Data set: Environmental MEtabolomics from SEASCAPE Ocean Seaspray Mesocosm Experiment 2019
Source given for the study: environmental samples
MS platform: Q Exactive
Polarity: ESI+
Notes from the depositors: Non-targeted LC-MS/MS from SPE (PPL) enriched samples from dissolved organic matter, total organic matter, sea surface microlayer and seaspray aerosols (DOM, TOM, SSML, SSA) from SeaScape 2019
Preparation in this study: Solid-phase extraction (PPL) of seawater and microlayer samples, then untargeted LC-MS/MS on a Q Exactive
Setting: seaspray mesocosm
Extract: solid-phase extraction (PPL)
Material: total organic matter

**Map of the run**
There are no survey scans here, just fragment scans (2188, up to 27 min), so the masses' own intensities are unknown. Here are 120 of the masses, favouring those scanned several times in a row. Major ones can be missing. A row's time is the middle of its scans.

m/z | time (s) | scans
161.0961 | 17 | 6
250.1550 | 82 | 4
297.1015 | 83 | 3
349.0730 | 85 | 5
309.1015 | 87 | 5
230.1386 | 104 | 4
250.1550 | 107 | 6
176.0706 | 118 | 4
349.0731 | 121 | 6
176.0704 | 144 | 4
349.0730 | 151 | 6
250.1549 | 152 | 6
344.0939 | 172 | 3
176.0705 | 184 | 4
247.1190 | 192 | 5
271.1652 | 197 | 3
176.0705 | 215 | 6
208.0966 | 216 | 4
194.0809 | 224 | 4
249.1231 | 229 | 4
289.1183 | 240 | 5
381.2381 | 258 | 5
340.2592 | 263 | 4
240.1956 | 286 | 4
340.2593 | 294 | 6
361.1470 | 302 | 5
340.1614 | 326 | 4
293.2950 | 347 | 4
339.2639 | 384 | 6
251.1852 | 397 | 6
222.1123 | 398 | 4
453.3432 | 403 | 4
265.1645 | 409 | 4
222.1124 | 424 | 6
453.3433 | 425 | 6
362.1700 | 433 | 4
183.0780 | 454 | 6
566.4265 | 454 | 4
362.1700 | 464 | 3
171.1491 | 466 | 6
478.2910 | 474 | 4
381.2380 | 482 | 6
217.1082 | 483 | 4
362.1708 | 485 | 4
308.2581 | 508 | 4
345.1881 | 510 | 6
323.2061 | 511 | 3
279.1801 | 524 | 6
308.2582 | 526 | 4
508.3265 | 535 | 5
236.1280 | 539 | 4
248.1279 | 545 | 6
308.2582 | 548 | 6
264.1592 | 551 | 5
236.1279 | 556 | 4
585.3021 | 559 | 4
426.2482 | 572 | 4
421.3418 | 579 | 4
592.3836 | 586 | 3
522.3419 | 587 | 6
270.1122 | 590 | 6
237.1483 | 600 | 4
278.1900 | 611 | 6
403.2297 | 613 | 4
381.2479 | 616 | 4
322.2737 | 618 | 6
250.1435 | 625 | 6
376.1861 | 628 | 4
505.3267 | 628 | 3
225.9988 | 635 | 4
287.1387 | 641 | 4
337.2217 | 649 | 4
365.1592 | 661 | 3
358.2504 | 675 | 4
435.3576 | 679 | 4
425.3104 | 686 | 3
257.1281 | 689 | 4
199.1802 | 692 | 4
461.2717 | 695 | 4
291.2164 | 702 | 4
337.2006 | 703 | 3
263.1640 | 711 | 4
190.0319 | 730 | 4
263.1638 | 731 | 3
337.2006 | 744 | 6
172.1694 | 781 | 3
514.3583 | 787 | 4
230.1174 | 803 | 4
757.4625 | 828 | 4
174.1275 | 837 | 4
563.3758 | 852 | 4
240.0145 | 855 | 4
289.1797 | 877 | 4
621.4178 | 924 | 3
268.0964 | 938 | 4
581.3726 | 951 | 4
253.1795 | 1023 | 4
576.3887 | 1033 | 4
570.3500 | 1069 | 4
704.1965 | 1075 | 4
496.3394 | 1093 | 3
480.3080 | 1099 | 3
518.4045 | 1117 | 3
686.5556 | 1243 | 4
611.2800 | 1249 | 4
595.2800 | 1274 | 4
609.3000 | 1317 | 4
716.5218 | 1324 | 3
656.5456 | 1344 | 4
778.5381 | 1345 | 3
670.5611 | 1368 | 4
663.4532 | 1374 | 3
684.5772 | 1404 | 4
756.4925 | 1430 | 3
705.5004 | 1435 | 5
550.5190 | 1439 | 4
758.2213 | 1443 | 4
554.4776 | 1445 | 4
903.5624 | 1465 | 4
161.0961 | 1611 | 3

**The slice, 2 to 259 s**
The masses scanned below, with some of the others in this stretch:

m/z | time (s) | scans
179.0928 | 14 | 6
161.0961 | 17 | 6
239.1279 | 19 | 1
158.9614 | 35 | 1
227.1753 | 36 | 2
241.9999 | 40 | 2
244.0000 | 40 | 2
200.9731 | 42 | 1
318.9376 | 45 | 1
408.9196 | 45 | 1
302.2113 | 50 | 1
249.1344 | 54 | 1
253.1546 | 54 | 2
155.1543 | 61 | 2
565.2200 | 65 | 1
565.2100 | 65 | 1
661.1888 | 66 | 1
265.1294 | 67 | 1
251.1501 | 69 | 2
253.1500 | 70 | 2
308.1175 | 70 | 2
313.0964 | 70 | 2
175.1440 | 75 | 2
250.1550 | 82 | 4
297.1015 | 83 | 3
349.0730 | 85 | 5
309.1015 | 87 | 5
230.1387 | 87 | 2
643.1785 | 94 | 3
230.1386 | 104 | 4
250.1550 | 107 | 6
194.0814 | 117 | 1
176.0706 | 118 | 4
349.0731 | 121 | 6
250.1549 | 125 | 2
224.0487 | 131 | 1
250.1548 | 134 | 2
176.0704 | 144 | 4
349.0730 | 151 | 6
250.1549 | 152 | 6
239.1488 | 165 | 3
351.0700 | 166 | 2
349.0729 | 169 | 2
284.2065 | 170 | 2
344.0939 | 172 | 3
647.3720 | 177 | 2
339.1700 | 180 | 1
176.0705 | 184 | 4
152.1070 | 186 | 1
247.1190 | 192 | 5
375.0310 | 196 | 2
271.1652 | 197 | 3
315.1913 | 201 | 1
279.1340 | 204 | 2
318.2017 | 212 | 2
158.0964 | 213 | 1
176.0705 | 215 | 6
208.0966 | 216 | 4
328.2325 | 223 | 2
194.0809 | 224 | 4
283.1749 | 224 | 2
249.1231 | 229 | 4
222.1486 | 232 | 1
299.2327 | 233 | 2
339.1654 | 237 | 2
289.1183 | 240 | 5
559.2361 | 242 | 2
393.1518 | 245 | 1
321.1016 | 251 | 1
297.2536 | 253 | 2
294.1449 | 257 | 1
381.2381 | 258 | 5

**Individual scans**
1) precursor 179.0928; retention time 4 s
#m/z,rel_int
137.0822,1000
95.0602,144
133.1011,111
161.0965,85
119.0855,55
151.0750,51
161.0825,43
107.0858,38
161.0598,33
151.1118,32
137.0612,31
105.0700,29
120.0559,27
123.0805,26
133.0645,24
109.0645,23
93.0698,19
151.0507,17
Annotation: Best ion formula, uncertain: C8H11N4O+. (p = 0.82).
Annotated peaks:
161.0825 C8H9N4+ (loss of H2O)
137.0822 C6H9N4+ (loss of C2H2O)
95.0602 C5H7N2+ (loss of C3H4N2O)

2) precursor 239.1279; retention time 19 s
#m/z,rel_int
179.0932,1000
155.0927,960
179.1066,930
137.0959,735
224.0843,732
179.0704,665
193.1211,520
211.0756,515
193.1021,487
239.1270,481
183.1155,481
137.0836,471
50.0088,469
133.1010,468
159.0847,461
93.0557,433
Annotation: Composition C13H19O4+; not identified further. Another ion of the same compound would help confirm this.

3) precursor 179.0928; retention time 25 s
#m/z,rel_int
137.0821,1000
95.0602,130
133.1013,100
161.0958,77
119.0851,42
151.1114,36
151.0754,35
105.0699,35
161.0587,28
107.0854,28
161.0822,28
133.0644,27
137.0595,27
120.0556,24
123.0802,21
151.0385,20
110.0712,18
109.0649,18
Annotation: Best ion formula, uncertain: C8H11N4O+. (p = 0.82).
Annotated peaks:
137.0821 C6H9N4+ (loss of C2H2O)
95.0602 C5H7N2+ (loss of C3H4N2O)

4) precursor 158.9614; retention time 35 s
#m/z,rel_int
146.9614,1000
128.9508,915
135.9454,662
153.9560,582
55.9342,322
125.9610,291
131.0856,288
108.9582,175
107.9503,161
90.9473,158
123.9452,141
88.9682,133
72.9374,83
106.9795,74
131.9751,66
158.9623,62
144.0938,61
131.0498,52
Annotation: Likely salt cluster ion. (p = 0.80)

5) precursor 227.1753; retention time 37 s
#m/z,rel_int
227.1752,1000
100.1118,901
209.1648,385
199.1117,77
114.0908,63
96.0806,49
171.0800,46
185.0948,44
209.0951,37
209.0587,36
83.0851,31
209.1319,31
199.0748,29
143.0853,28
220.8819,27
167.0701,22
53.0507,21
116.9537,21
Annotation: Ion C12H23N2O2+, likely [M+H]+ of C12H22N2O2; structure open. This scan alone may not settle the call. (p = 0.78).
Annotated peaks:
227.1752 precursor
209.1648 C12H21N2O+ (loss of H2O)
114.0908 C6H12NO+ (loss of C6H11NO)
100.1118 C6H14N+ (loss of C6H9NO2)
96.0806 C6H10N+ (loss of C6H13NO2)

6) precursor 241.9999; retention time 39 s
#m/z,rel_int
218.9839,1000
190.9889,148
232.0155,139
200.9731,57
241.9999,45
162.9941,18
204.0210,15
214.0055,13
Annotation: Likely inorganic or metal-containing ion. (p = 0.80)

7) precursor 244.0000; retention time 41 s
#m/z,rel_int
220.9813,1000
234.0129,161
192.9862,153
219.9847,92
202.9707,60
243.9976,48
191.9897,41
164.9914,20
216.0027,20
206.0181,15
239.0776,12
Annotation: Likely inorganic or metal-containing ion. (p = 0.80)

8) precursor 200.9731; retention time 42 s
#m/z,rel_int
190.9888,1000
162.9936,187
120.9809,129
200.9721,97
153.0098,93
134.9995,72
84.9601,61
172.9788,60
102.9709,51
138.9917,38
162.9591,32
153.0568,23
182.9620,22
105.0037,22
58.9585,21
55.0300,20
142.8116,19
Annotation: Probably not a sample metabolite as such: calcium adduct ion, CaC8H3NO3+. (p = 0.93)

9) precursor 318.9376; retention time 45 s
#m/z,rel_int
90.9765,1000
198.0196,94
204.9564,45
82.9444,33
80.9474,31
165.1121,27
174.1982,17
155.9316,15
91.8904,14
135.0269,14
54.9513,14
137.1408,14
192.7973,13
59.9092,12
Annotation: Likely inorganic or metal-containing ion. This scan alone may not settle the call. (p = 0.78)

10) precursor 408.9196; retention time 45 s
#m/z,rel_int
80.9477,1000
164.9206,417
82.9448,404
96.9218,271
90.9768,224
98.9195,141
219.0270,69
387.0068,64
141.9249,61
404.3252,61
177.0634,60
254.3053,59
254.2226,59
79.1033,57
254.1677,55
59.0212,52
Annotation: Likely inorganic or metal-containing ion. (p = 0.80)

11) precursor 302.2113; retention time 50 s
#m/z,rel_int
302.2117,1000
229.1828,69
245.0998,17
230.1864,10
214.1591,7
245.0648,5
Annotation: Best ion formula, uncertain: C19H28NO2+. (p = 0.85).
Candidates for C19H28NO2 [M]+, with the chance of each:
CCOC(=O)C12CCC[N+](CCc3ccccc3)(CCC1)C2 (14%)
something else (86%)
Annotated peaks:
302.2117 precursor
229.1828 C16H23N+•
214.1591 C15H20N+ (loss of C4H8O2)

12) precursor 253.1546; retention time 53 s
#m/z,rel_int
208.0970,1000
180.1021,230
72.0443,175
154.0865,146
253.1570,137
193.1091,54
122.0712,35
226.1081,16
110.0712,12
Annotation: Ion C13H21N2O3+, likely [M+H]+ of C13H20N2O3; structure open. (p = 0.76).
Candidates for C13H20N2O3 [M+H]+, with the chance of each:
COc1ccc(OC(=O)N(C)C)c(CN(C)C)c1 (6%)
COc1ccc(CN(C)C)c(OC(=O)N(C)C)c1 (4%)
something else (90%)
Annotated peaks:
253.1570 precursor
208.0970 C11H14NO3+ (loss of C2H7N)
180.1021 C10H14NO2+ (loss of C3H7NO)
154.0865 C8H12NO2+ (loss of C5H9NO)
72.0443 C3H6NO+ (loss of C10H15NO2)

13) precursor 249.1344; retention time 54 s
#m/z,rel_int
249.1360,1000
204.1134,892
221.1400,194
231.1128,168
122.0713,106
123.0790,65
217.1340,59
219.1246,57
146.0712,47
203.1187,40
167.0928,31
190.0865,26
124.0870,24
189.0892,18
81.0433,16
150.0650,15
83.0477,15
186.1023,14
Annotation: Precursor loses CO to 221.1400, CH3NO to 204.1134. Ranked ion formulas (unconfirmed): C12H17N4O2+ 0.61. Under C12H17N4O2+: fragment formulas: 219.1246 C11H15N4O+, 204.1134 C11H14N3O+, 146.0712 C8H8N3+, 122.0713 C6H8N3+.

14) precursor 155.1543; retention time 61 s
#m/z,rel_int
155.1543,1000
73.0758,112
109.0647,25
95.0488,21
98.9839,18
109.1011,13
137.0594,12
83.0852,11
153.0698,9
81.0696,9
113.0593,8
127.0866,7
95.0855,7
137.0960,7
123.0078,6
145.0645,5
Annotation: Ion C9H19N2+, likely [M+H]+ of C9H18N2; structure open. (p = 0.74).
Candidates for C9H18N2 [M+H]+, with the chance of each:
N'-cyclohexyl-N,N-dimethylmethanimidamide, CN(C)C=NC1CCCCC1 (7%)
N'-cyclohexylpropanimidamide, CCC(N)=NC1CCCCC1 (3%)
something else (90%)
Annotated peaks:
155.1543 precursor
109.1011 C8H13+ (loss of CH6N2)
95.0855 C7H11+ (loss of C2H8N2)
83.0852 C6H11+ (loss of C3H8N2)
81.0696 C6H9+ (loss of C3H10N2)
73.0758 C3H9N2+ (loss of C6H10)

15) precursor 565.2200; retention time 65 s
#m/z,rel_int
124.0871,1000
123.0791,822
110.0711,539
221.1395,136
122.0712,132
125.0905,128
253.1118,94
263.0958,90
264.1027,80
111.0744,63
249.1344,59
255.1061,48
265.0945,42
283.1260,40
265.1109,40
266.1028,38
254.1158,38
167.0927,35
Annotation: Small ions: 124.0871 C6H10N3+, 122.0712 C6H8N3+, 110.0711 C5H8N3+.

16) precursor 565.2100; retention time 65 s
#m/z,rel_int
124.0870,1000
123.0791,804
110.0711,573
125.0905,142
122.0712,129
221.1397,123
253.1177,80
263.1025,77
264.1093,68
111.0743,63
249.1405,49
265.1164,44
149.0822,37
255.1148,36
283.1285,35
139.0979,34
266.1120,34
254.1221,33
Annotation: Small ions: 124.0870 C6H10N3+, 122.0712 C6H8N3+, 110.0711 C5H8N3+.

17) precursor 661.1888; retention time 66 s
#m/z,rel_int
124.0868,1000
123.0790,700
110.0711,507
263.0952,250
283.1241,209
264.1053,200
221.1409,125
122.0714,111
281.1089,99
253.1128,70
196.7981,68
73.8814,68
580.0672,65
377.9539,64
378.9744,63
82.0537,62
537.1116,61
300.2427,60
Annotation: Small ions: 124.0868 C6H10N3+, 122.0714 C6H8N3+, 110.0711 C5H8N3+.

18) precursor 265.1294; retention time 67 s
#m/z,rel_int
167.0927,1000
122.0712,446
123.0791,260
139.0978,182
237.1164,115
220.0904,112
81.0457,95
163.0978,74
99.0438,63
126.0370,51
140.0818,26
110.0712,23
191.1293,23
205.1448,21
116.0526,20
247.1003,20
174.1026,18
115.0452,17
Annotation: Ion C12H17N4O3+, likely [M+H]+ of C12H16N4O3; structure open. (p = 0.72).
Annotated peaks:
167.0927 C7H11N4O+ (loss of C5H6O2)
163.0978 C8H11N4+ (loss of C4H6O3)
139.0978 C6H11N4+ (loss of C6H6O3)
123.0791 C6H9N3+•
122.0712 C6H8N3+ (loss of C6H9NO3)
99.0438 C5H7O2+ (loss of C7H10N4O)

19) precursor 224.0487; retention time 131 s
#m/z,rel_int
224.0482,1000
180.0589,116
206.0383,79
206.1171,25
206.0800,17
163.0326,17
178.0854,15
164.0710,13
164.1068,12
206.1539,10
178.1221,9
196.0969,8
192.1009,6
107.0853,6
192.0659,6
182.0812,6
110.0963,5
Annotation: Best ion formula, uncertain: C9H10N3O2S+. (p = 0.51).
Annotated peaks:
224.0482 precursor
206.0383 C9H8N3OS+ (loss of H2O)
180.0589 C8H10N3S+ (loss of CO2)
164.0710 C9H10NO2+ (loss of N2S)
163.0326 C8H7N2S+ (loss of CH3NO2)

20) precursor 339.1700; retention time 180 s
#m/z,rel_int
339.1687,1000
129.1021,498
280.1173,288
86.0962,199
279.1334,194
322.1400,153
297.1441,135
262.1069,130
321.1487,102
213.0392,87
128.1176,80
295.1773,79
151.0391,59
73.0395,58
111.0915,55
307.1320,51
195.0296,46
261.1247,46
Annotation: Small ions: 129.1021 C6H13N2O+, 111.0915 C6H11N2+, 86.0962 C5H12N+, 73.0395 C2H5N2O+.

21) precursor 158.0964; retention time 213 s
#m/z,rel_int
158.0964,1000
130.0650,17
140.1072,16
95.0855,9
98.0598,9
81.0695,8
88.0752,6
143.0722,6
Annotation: Composition C11H12N+; not identified further.

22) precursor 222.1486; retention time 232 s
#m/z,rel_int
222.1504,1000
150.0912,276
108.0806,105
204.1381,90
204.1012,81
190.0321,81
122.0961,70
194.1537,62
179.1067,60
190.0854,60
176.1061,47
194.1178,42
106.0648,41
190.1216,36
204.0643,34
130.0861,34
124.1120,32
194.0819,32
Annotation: Precursor loses H2O to 204.1381, CO to 194.1537, C2H4 to 194.1178, C2H6O to 176.1061. Ranked ion formulas (unconfirmed): C13H20NO2+ 0.88. The first would be C13H19NO2 as [M+H]+. Under C13H20NO2+: fragment formulas: 204.1381 C13H18NO+, 194.1537 C12H20NO+, 194.1178 C11H16NO2+, 190.1216 C12H16NO+, 179.1067 C11H15O2+, 176.1061 C11H14NO+, 150.0912 C9H12NO+, 130.0861 C6H12NO2+, 124.1120 C8H14N+, 122.0961 C8H12N+, 108.0806 C7H10N+, 106.0648 C7H8N+.

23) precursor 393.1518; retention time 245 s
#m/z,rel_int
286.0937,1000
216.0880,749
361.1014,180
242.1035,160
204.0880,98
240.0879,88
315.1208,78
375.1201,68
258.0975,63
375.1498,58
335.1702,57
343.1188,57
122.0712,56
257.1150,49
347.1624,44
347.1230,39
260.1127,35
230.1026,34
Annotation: Best ion formula, uncertain: C16H21N6O6+. (p = 0.61).
Candidates for C16H20N6O6 [M+H]+, with the chance of each:
COC(=O)NC(C(=O)OC)C(O)Cc1c(C)nc2n(C)c3nc[nH]c3c(=O)n12 (25%)
COC(Cc1c(C)nc2n(C)c3nc[nH]c3c(=O)n12)C(NC(=O)CO)C(=O)O (in silico) (3%)
something else (72%)
Annotated peaks:
361.1014 C15H15N5O6+•
286.0937 C13H12N5O3+ (loss of C3H9NO3)
257.1150 C12H13N6O+ (loss of C4H8O5)
242.1035 C12H12N5O+ (loss of C4H9NO5)
240.0879 C12H10N5O+ (loss of C4H11NO5)
216.0880 C10H10N5O+ (loss of C6H11NO5)
204.0880 C9H10N5O+ (loss of C7H11NO5)
122.0712 C6H8N3+

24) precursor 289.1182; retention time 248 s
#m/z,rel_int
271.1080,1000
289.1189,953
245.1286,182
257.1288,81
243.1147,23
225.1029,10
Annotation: Tentatively Apaziquone, Cn1c(C=CCO)c(CO)c2c1C(=O)C=C(N1CC1)C2=O (C15H16N2O4, [M+H]+). (p = 0.69).
Candidates for C15H16N2O4 [M+H]+, with the chance of each:
Apaziquone, Cn1c(C=CCO)c(CO)c2c1C(=O)C=C(N1CC1)C2=O (69%)
CC1=NC(=Cc2[nH]c(C)c(C(=O)O)c2C)C(C)=C1C(=O)O (4%)
something else (27%)
Annotated peaks:
289.1189 precursor
271.1080 C15H15N2O3+ (loss of H2O)
245.1286 C14H17N2O2+ (loss of CO2)

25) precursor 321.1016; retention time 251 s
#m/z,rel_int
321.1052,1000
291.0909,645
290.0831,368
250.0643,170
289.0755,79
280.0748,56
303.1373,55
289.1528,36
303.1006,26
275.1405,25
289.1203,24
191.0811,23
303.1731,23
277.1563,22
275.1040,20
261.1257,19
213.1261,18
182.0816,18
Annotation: Precursor loses CH2O to 291.0909, CH4O to 289.0755. Ranked ion formulas (unconfirmed): C22H13N2O+ 0.52; C14H17N4O3S+ 0.11. The first would be C22H12N2O as [M+H]+.

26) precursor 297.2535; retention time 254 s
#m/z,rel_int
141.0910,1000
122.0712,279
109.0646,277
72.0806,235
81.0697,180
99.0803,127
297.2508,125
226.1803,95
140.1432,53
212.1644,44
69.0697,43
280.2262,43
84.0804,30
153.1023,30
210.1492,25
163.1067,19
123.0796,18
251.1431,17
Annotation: Composition C17H33N2O2+; not identified further. (p = 0.97).
Annotated peaks:
297.2508 precursor
280.2262 C17H30NO2+ (loss of NH3)
226.1803 C13H24NO2+ (loss of C4H9N)
212.1644 C12H22NO2+ (loss of C5H11N)
141.0910 C8H13O2+ (loss of C9H20N2)
140.1432 C9H18N+ (loss of C8H15NO2)
109.0646 C7H9O+ (loss of C10H24N2O)
99.0803 C6H11O+ (loss of C11H22N2O)
81.0697 C6H9+
72.0806 C4H10N+
69.0697 C5H9+

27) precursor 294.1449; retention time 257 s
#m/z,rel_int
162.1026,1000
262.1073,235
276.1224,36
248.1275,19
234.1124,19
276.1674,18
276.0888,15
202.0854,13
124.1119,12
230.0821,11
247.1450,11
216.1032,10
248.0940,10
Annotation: Precursor loses C5H8O4 to 162.1026. Small ions: 162.1026 C9H12N3+. Ranked ion formulas (unconfirmed): C14H20N3O4+ 0.71. The first would be C14H19N3O4 as [M+H]+.

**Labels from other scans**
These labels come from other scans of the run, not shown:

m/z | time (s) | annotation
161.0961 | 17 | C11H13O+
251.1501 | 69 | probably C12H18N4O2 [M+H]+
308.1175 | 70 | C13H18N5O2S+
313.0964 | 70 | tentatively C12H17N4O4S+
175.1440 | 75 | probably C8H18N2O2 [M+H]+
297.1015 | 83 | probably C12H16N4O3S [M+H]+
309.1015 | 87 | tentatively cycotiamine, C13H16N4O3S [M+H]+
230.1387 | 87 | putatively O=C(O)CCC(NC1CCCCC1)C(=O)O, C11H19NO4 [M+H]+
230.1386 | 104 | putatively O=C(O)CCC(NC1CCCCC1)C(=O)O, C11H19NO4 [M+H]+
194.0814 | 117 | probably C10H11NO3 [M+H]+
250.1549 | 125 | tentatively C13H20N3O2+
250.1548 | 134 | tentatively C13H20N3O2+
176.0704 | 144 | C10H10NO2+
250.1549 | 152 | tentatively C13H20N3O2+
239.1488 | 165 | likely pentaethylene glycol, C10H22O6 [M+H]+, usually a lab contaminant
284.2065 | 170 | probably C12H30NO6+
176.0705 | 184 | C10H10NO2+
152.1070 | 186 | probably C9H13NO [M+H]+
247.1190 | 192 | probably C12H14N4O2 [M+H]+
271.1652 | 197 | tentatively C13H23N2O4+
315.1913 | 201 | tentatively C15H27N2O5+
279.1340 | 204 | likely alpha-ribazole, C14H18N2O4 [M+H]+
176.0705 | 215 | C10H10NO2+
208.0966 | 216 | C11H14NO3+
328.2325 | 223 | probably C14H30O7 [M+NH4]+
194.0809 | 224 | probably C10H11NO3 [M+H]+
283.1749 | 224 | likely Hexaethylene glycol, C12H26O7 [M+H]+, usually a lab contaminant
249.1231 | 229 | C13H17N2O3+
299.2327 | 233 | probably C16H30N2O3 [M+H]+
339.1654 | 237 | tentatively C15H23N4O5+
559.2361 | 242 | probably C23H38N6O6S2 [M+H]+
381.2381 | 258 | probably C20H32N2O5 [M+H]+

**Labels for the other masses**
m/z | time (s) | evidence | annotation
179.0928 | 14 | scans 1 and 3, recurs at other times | tentatively C8H11N4O+ (perhaps background, or a peak's tail)
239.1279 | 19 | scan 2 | probably C13H19O4+
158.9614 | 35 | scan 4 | probably a salt cluster ion
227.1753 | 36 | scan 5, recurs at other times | probably C12H22N2O2 [M+H]+ (perhaps background, or a peak's tail)
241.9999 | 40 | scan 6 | probably an inorganic or metal-containing ion
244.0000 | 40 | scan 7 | probably an inorganic or metal-containing ion
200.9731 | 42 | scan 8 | probably a calcium adduct ion
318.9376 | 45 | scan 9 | probably an inorganic or metal-containing ion
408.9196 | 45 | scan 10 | probably an inorganic or metal-containing ion
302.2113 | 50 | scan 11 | tentatively C19H28NO2+
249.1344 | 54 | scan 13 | not assigned
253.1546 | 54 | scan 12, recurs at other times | probably C13H20N2O3 [M+H]+ (perhaps background, or a peak's tail)
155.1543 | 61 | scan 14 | probably C9H18N2 [M+H]+
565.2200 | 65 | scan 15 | not assigned
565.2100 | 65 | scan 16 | not assigned
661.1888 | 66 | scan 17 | not assigned
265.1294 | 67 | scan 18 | probably C12H16N4O3 [M+H]+
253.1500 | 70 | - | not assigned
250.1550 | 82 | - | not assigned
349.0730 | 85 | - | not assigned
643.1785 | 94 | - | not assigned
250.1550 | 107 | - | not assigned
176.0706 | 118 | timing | probably [M+H-H2O]+ of the molecule that gives 194.0814 (C10H11NO3)
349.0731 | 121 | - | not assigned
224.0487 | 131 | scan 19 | tentatively C9H10N3O2S+
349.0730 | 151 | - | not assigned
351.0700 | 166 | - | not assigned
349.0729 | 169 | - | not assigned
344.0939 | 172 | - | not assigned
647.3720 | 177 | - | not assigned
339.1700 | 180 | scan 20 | not assigned
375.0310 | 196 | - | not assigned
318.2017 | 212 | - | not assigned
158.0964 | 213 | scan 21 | probably C11H12N+
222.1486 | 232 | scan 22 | not assigned
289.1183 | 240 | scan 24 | tentatively Apaziquone, C15H16N2O4 [M+H]+
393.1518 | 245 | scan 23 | tentatively C16H21N6O6+
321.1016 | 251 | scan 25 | not assigned
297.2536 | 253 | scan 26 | C17H33N2O2+
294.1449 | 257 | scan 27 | not assigned

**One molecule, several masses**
- At 117 s, 2 masses probably come from one molecule, C10H11NO3: 194.0814 [M+H]+ and 176.0706 [M+H-H2O]+.